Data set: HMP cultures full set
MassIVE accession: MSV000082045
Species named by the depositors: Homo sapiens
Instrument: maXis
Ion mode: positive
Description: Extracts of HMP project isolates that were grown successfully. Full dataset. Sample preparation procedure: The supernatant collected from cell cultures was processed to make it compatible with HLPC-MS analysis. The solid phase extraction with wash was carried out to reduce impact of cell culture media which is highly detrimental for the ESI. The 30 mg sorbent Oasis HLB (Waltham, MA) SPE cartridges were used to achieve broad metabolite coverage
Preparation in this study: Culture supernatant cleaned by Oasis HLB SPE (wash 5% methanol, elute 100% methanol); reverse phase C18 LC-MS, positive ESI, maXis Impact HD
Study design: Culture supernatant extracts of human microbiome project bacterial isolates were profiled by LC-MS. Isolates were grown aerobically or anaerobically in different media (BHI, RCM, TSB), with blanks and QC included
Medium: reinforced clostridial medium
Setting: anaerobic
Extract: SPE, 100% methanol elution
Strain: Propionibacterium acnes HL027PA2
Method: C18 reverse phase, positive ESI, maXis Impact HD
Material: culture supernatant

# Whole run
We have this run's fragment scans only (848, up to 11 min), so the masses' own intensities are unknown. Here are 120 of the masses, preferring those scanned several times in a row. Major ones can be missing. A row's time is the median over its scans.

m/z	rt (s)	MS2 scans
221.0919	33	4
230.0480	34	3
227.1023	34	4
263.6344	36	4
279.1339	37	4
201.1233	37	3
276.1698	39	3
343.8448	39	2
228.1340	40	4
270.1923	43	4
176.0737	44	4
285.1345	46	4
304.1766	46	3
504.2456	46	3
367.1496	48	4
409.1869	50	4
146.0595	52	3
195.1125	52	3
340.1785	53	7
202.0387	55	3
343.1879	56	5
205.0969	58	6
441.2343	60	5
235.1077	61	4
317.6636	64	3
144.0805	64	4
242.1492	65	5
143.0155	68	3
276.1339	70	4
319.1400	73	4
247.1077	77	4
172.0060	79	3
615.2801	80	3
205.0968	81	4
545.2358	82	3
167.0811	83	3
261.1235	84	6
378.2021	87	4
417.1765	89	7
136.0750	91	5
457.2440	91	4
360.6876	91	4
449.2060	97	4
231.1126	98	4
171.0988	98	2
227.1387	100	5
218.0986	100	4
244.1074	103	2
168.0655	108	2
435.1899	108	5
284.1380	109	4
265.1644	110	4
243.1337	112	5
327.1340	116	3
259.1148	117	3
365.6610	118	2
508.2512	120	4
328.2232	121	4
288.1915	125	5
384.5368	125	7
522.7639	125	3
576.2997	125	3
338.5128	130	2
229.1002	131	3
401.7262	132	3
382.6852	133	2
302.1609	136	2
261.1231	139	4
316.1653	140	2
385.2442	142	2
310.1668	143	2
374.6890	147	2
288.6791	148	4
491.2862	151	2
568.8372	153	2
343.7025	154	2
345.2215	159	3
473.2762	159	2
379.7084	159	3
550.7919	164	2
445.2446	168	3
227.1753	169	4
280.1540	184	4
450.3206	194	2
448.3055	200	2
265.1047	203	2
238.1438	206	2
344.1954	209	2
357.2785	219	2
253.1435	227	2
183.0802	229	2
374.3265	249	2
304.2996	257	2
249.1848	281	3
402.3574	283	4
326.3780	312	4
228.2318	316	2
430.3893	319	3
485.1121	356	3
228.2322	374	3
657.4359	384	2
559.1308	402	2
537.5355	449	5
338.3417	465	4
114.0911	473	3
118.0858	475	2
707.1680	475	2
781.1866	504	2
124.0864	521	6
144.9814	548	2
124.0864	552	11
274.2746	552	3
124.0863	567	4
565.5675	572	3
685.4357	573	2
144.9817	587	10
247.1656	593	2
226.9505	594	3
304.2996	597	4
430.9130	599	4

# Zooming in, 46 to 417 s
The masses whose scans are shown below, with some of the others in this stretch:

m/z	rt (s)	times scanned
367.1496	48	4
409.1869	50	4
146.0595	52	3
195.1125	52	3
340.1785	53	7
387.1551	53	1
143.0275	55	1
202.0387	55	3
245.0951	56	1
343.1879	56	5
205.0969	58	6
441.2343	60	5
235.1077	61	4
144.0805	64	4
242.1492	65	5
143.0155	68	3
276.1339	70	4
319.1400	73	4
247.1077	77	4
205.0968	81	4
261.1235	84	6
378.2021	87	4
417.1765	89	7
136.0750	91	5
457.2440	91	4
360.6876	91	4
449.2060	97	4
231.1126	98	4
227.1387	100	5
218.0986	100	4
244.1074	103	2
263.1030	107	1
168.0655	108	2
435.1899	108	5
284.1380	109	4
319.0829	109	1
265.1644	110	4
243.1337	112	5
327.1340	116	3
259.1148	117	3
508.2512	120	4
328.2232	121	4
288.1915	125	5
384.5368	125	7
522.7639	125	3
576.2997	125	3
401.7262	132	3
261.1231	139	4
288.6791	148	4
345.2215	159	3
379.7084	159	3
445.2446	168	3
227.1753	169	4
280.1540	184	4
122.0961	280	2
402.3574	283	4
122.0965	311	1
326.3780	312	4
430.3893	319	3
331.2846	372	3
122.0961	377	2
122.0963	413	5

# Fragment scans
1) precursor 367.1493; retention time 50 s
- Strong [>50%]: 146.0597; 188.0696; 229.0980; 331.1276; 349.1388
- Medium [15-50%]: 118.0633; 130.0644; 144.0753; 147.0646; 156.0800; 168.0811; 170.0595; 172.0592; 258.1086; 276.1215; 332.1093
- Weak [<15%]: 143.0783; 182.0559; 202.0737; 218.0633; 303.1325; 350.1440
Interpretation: [M+H]+ of C17H22N2O7; best candidate, uncertain: 1-beta-D-Glucopyranosyl-L-tryptophan, NC(Cc1cn(C2OC(CO)C(O)C(O)C2O)c2ccccc12)C(=O)O.
Assigned peaks: 130.0644: C9H8N+; 146.0597: C9H8NO+; 156.0800: C11H10N+; 168.0811: C12H10N+; 170.0595: C11H8NO+; 172.0592: C7H10NO4+; 182.0559: C9H10O4+•; 188.0696: C11H10NO2+; 202.0737: C11H10N2O2+•; 229.0980: C13H13N2O2+; 258.1086: C12H18O6+•; 276.1215: C15H18NO4+ (loss of C2H5NO3); 303.1325: C16H19N2O4+ (loss of CH2O2 + H2O); 331.1276: C17H19N2O5+ (loss of 2 H2O); 332.1093: C17H18NO6+ (loss of H2O + NH3); 349.1388: C17H21N2O6+ (loss of H2O)
Chance of each structure for C17H22N2O7 [M+H]+: 1-beta-D-Glucopyranosyl-L-tryptophan, NC(Cc1cn(C2OC(CO)C(O)C(O)C2O)c2ccccc12)C(=O)O 0.67; Tryptophan 2-C-mannoside, NC(Cc1c(C2OC(CO)C(O)C(O)C2O)[nH]c2ccccc12)C(=O)O 0.09; not listed 0.24

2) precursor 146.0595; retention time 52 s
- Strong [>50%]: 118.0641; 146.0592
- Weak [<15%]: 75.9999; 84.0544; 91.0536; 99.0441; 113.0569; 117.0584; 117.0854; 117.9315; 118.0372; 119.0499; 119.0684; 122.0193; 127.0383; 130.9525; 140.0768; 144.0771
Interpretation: Ion formula C9H8NO+; adduct and structure open. A better scan would help confirm this.
Assigned peaks: 91.0536: C7H7+ (loss of C2HNO); 118.0641: C8H8N+ (loss of CO); 146.0592: C9H8NO+ (precursor)

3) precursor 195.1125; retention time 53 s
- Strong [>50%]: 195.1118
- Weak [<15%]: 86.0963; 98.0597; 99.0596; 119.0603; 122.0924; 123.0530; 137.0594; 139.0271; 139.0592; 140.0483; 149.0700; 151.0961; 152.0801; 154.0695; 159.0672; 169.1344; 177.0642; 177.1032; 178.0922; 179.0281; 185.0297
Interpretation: Tentative composition C10H15N2O2+.
Assigned peaks: 86.0963: C5H12N+; 98.0597: C5H8NO+ (loss of C5H7NO); 137.0594: C8H9O2+ (loss of C2H6N2); 149.0700: C8H9N2O+ (loss of C2H6O); 195.1118: C10H15N2O2+ (precursor)

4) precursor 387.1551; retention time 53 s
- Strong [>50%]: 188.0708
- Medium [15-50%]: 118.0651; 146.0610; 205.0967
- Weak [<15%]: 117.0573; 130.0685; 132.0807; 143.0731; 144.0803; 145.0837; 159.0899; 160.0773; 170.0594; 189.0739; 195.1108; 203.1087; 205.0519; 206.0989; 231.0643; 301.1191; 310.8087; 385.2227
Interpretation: Tentative composition C20H23N2O6+. Likely class: Carboxylic acids and derivatives.
Assigned peaks: 118.0651: C8H8N+; 144.0803: C10H10N+; 170.0594: C11H8NO+; 188.0708: C11H10NO2+; 205.0967: C11H13N2O2+

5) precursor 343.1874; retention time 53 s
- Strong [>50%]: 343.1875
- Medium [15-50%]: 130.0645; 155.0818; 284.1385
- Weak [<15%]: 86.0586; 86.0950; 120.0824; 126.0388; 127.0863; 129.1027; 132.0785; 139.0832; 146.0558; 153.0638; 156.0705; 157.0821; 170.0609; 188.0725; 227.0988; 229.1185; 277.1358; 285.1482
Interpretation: Tentative composition C17H23N6O2+.
Assigned peaks: 86.0950: C5H12N+; 127.0863: C6H11N2O+; 129.1027: C6H13N2O+; 130.0645: C9H8N+; 153.0638: C5H7N5O+•; 155.0818: C7H11N2O2+; 170.0609: C11H8NO+; 229.1185: C11H13N6+; 284.1385: C16H18N3O2+ (loss of CH5N3); 285.1482: C16H19N3O2+•; 343.1875: C17H23N6O2+ (precursor)
Chance of each structure for C17H22N6O2 [M+H]+: NC(N)=NCCCC1NC(=O)C(Cc2c[nH]c3ccccc23)NC1=O 0.14; not listed 0.86

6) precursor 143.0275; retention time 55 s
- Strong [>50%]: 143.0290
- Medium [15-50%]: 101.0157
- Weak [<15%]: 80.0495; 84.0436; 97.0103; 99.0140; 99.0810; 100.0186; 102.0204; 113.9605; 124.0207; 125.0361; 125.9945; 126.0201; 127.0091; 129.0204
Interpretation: Formula candidates: C5H7N2OS+, score 0.38. Neutral losses: C2H2O to 101.0157. Low-mass fragments fit 84.0436 C4H6NO+, 80.0495 C5H6N+.

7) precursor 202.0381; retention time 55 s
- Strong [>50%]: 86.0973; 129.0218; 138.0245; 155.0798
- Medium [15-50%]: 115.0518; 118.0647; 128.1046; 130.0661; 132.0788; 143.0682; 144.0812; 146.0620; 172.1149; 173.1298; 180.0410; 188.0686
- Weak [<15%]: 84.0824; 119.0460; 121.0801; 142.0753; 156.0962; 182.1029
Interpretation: Not annotated.

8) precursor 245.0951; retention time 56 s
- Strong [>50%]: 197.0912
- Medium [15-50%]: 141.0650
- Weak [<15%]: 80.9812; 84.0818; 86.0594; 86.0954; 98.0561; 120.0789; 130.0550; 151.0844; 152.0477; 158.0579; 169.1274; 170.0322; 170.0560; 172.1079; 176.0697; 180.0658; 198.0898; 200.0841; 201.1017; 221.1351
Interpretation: [M+H]+ of C10H16N2O3S; a weak lead is CSCCC1NC(=O)C2CC(O)CN2C1=O or something close to it.
Assigned peaks: 86.0954: C5H12N+; 141.0650: C6H9N2O2+; 176.0697: C10H10NO2+; 197.0912: C9H13N2O3+ (loss of CH4S)

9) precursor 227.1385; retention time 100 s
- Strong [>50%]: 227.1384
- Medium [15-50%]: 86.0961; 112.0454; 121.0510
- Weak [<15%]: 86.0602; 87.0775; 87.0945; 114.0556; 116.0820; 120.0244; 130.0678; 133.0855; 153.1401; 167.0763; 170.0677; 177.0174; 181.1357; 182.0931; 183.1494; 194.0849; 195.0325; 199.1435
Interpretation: Tentative composition C11H19N2O3+. Likely class: Carboxylic acids and derivatives.
Assigned peaks: 86.0602: C4H8NO+; 86.0961: C5H12N+; 114.0556: C5H8NO2+; 121.0510: C7H7NO+•; 170.0677: C7H10N2O3+•; 182.0931: C10H14O3+•; 183.1494: C10H19N2O+ (loss of CO2); 199.1435: C10H19N2O2+ (loss of CO); 227.1384: C11H19N2O3+ (precursor)

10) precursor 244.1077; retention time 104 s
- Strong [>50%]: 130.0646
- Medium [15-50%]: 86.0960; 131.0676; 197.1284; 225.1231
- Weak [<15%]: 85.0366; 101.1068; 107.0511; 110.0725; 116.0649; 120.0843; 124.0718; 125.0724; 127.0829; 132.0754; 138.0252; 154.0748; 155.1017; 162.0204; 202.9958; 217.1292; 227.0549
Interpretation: Likely formula C13H13N3O2 ([M+H]+, ion C13H14N3O2+).

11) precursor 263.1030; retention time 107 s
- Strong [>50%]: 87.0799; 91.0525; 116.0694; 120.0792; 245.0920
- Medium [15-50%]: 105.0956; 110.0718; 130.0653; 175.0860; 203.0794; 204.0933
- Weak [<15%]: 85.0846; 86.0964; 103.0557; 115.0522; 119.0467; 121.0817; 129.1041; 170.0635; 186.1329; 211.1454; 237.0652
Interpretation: Likely formula C13H14N2O4 ([M+H]+, ion C13H15N2O4+).
Assigned peaks: 87.0799: C5H11O+; 116.0694: C5H10NO2+; 120.0792: C8H10N+; 130.0653: C9H8N+; 175.0860: C10H11N2O+ (loss of C3H4O3); 203.0794: C11H11N2O2+ (loss of C2H4O2); 245.0920: C13H13N2O3+ (loss of H2O)
Chance of each structure for C13H14N2O4 [M+H]+: O=C(O)CC1NC(=O)C(Cc2ccccc2)NC1=O 0.18; not listed 0.82

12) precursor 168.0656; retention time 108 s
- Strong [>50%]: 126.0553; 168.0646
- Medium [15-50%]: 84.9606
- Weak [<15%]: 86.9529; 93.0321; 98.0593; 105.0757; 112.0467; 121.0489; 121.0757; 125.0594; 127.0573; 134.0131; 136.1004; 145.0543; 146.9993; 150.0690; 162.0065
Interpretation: Likely formula C8H9NO3 ([M+H]+, ion C8H10NO3+).

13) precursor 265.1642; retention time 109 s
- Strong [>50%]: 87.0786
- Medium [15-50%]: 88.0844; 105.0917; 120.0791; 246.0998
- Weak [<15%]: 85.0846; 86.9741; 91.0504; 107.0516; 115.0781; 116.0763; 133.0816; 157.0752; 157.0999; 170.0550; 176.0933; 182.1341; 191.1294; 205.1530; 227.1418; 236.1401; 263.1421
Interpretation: Low-mass fragments fit 105.0917 C5H13O2+.

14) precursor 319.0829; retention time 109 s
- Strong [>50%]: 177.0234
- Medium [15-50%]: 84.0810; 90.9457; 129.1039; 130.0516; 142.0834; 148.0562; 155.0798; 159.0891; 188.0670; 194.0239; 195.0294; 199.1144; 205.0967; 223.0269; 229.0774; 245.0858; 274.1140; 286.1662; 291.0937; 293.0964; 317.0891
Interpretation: Low-mass fragments fit 84.0810 C5H10N+. Possible markers: 84.0810 (lysine or pipecolate immonium).

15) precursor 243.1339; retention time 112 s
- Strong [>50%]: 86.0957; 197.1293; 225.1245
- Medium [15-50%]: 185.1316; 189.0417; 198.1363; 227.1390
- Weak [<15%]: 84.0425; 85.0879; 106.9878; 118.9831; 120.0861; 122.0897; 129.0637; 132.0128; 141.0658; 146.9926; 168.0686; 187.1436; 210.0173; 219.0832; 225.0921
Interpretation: Likely formula C11H18N2O4 ([M+H]+, ion C11H19N2O4+). Likely class: Carboxylic acids and derivatives.
Assigned peaks: 86.0957: C5H12N+; 141.0658: C6H9N2O2+; 187.1436: C9H19N2O2+ (loss of C2O2); 197.1293: C10H17N2O2+ (loss of CH2O2)
Chance of each structure for C11H18N2O4 [M+H]+: Pyroglutamylleucine, CC(C)CC(NC(=O)C1CCC(=O)N1)C(=O)O 0.20; PyroglutamylIsoleucine, CCC(C)C(NC(=O)C1CCC(=O)N1)C(=O)O 0.07; not listed 0.73

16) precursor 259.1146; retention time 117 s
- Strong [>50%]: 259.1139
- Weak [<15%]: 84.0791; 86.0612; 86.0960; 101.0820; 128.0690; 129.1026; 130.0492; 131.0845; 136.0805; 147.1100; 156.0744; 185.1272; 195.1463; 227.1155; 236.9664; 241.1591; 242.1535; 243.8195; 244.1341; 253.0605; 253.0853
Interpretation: Low-mass fragments fit 86.0960 C5H12N+. Possible markers: 86.0960 (leucine or isoleucine immonium).

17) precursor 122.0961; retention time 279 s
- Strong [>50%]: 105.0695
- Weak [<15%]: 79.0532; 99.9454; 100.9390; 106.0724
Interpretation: Ion formula C8H12N+; adduct and structure open. Likely class: Benzene and substituted derivatives.
Assigned peaks: 79.0532: C6H7+ (loss of C2H5N); 105.0695: C8H9+ (loss of NH3)

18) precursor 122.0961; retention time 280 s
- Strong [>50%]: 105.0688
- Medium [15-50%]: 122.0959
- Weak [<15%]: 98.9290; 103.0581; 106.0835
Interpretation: Ion formula C8H12N+; adduct and structure open.
Assigned peaks: 105.0688: C8H9+ (loss of NH3); 122.0959: C8H12N+ (precursor)

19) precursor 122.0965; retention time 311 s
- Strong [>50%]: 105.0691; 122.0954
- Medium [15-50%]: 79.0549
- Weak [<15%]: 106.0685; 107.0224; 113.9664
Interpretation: Ion formula C8H12N+; adduct and structure open. Likely class: Benzene and substituted derivatives.
Assigned peaks: 79.0549: C6H7+ (loss of C2H5N); 105.0691: C8H9+ (loss of NH3); 122.0954: C8H12N+ (precursor)

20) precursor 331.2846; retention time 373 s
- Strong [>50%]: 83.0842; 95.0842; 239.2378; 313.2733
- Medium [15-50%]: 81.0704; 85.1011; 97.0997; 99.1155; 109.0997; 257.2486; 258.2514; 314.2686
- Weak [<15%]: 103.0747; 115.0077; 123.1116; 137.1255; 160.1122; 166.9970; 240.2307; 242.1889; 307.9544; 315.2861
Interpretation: C19H38O4, [M+H]+: MG 16:0 or an isomer (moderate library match). Ambiguous: Ceratodictyol fits too.
Assigned peaks: 81.0704: C6H9+; 83.0842: C6H11+; 85.1011: C6H13+; 95.0842: C7H11+; 97.0997: C7H13+; 99.1155: C7H15+; 109.0997: C8H13+; 239.2378: C16H31O+ (loss of C3H8O3); 257.2486: C16H33O2+ (loss of C3H6O2); 313.2733: C19H37O3+ (loss of H2O)

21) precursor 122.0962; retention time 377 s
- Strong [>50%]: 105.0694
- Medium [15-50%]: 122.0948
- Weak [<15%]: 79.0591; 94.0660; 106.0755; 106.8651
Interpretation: Ion formula C8H12N+; adduct and structure open. Likely class: Benzene and substituted derivatives.
Assigned peaks: 94.0660: C6H8N+ (loss of C2H4); 105.0694: C8H9+ (loss of NH3); 122.0948: C8H12N+ (precursor)

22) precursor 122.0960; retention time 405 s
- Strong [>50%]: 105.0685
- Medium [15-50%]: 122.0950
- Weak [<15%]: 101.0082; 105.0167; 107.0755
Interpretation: Ion formula C8H12N+; adduct and structure open.
Assigned peaks: 105.0685: C8H9+ (loss of NH3); 122.0950: C8H12N+ (precursor)

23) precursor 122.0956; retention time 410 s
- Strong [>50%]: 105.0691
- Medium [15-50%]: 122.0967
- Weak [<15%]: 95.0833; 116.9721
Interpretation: Ion formula C8H12N+; adduct and structure open.
Assigned peaks: 105.0691: C8H9+ (loss of NH3); 122.0967: C8H12N+ (precursor)

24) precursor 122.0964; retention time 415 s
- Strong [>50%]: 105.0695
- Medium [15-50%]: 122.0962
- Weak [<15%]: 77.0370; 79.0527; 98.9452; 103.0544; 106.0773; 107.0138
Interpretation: Ion formula C8H12N+; adduct and structure open.
Assigned peaks: 105.0695: C8H9+ (loss of NH3); 122.0962: C8H12N+ (precursor)

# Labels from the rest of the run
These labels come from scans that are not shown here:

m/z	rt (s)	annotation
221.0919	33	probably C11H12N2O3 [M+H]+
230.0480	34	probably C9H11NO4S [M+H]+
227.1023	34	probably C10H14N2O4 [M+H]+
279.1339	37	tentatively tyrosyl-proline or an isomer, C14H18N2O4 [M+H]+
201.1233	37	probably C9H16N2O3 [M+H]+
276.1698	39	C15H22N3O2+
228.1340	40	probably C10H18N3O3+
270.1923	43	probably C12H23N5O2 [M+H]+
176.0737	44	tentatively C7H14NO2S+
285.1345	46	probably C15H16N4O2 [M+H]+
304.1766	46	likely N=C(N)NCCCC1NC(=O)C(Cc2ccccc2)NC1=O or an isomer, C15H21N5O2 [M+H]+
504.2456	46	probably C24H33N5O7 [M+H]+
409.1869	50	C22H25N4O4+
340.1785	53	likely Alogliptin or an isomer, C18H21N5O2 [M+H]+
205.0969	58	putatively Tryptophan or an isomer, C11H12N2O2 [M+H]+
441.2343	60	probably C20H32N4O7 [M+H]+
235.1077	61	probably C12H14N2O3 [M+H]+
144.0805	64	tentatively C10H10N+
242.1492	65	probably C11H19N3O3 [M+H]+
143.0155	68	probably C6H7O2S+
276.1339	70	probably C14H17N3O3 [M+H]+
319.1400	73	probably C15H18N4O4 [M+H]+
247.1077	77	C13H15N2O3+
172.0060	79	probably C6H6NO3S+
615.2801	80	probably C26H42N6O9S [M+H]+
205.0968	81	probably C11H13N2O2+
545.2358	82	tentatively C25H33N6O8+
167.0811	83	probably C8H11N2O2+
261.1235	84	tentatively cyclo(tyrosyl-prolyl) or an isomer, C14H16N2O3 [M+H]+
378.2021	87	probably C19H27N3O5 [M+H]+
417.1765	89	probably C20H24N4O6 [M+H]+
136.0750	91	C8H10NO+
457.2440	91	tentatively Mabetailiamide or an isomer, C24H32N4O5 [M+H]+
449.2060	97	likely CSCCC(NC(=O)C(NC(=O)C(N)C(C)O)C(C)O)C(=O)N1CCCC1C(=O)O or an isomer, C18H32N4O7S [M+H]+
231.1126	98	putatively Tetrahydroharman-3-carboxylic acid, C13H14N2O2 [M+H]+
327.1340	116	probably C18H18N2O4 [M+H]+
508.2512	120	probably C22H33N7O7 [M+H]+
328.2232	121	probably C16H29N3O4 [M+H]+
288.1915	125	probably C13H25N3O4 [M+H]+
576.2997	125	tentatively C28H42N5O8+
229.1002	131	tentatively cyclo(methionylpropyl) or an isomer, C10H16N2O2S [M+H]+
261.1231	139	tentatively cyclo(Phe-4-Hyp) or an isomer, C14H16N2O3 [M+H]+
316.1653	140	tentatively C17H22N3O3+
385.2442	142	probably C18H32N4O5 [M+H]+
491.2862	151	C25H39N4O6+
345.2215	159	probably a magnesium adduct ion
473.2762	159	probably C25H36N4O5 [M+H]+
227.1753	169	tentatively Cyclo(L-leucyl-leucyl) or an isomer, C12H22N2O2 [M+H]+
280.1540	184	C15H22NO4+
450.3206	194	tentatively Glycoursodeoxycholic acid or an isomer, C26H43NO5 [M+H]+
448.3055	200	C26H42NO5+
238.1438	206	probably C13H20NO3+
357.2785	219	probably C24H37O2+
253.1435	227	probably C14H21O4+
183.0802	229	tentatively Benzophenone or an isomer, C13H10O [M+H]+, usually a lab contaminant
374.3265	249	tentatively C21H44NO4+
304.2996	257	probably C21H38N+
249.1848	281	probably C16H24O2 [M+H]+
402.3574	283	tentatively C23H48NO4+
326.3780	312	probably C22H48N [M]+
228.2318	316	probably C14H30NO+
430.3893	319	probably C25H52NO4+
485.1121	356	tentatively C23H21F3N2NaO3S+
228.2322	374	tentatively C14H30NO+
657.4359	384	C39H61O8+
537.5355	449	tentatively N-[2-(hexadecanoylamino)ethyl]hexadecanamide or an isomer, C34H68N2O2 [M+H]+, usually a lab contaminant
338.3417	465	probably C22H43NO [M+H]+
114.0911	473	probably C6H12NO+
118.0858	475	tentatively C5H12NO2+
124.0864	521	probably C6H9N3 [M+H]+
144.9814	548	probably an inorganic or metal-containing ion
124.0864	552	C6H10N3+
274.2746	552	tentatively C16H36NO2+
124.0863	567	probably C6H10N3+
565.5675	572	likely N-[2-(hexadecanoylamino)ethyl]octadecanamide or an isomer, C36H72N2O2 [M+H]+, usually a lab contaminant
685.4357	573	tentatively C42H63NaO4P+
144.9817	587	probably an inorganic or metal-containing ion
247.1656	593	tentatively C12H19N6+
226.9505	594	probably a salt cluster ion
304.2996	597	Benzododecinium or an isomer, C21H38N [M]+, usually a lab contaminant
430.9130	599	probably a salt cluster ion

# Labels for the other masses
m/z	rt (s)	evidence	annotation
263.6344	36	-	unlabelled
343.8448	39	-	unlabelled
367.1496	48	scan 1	tentatively 1-beta-D-Glucopyranosyl-L-tryptophan, C17H22N2O7 [M+H]+
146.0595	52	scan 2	probably C9H8NO+
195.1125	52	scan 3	tentatively C10H15N2O2+
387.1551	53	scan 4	tentatively C20H23N2O6+
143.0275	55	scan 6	unlabelled
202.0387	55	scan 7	unlabelled
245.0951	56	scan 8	tentatively CSCCC1NC(=O)C2CC(O)CN2C1=O or an isomer, C10H16N2O3S [M+H]+
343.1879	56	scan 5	tentatively C17H23N6O2+
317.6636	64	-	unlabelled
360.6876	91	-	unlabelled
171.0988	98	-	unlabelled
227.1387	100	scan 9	tentatively C11H19N2O3+
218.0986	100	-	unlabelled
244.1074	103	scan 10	probably C13H13N3O2 [M+H]+
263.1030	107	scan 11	probably C13H14N2O4 [M+H]+
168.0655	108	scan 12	probably C8H9NO3 [M+H]+
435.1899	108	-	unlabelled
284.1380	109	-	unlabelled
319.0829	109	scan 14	unlabelled
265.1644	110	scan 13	unlabelled
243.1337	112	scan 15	probably C11H18N2O4 [M+H]+
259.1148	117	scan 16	unlabelled
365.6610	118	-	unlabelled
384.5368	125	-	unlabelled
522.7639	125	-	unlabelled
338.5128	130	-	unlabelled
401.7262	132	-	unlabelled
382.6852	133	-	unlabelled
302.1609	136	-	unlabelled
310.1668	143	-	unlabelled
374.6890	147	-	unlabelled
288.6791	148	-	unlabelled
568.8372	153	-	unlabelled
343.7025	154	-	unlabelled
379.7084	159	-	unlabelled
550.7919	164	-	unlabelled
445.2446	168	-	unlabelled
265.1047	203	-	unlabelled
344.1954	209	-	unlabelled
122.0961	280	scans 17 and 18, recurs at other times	C8H12N+ (perhaps background, or a peak's tail)
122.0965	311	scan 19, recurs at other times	C8H12N+ (perhaps background, or a peak's tail)
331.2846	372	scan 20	tentatively MG 16:0 or an isomer, C19H38O4 [M+H]+
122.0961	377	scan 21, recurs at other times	C8H12N+ (perhaps background, or a peak's tail)
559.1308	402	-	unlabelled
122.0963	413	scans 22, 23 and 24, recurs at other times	C8H12N+ (perhaps background, or a peak's tail)
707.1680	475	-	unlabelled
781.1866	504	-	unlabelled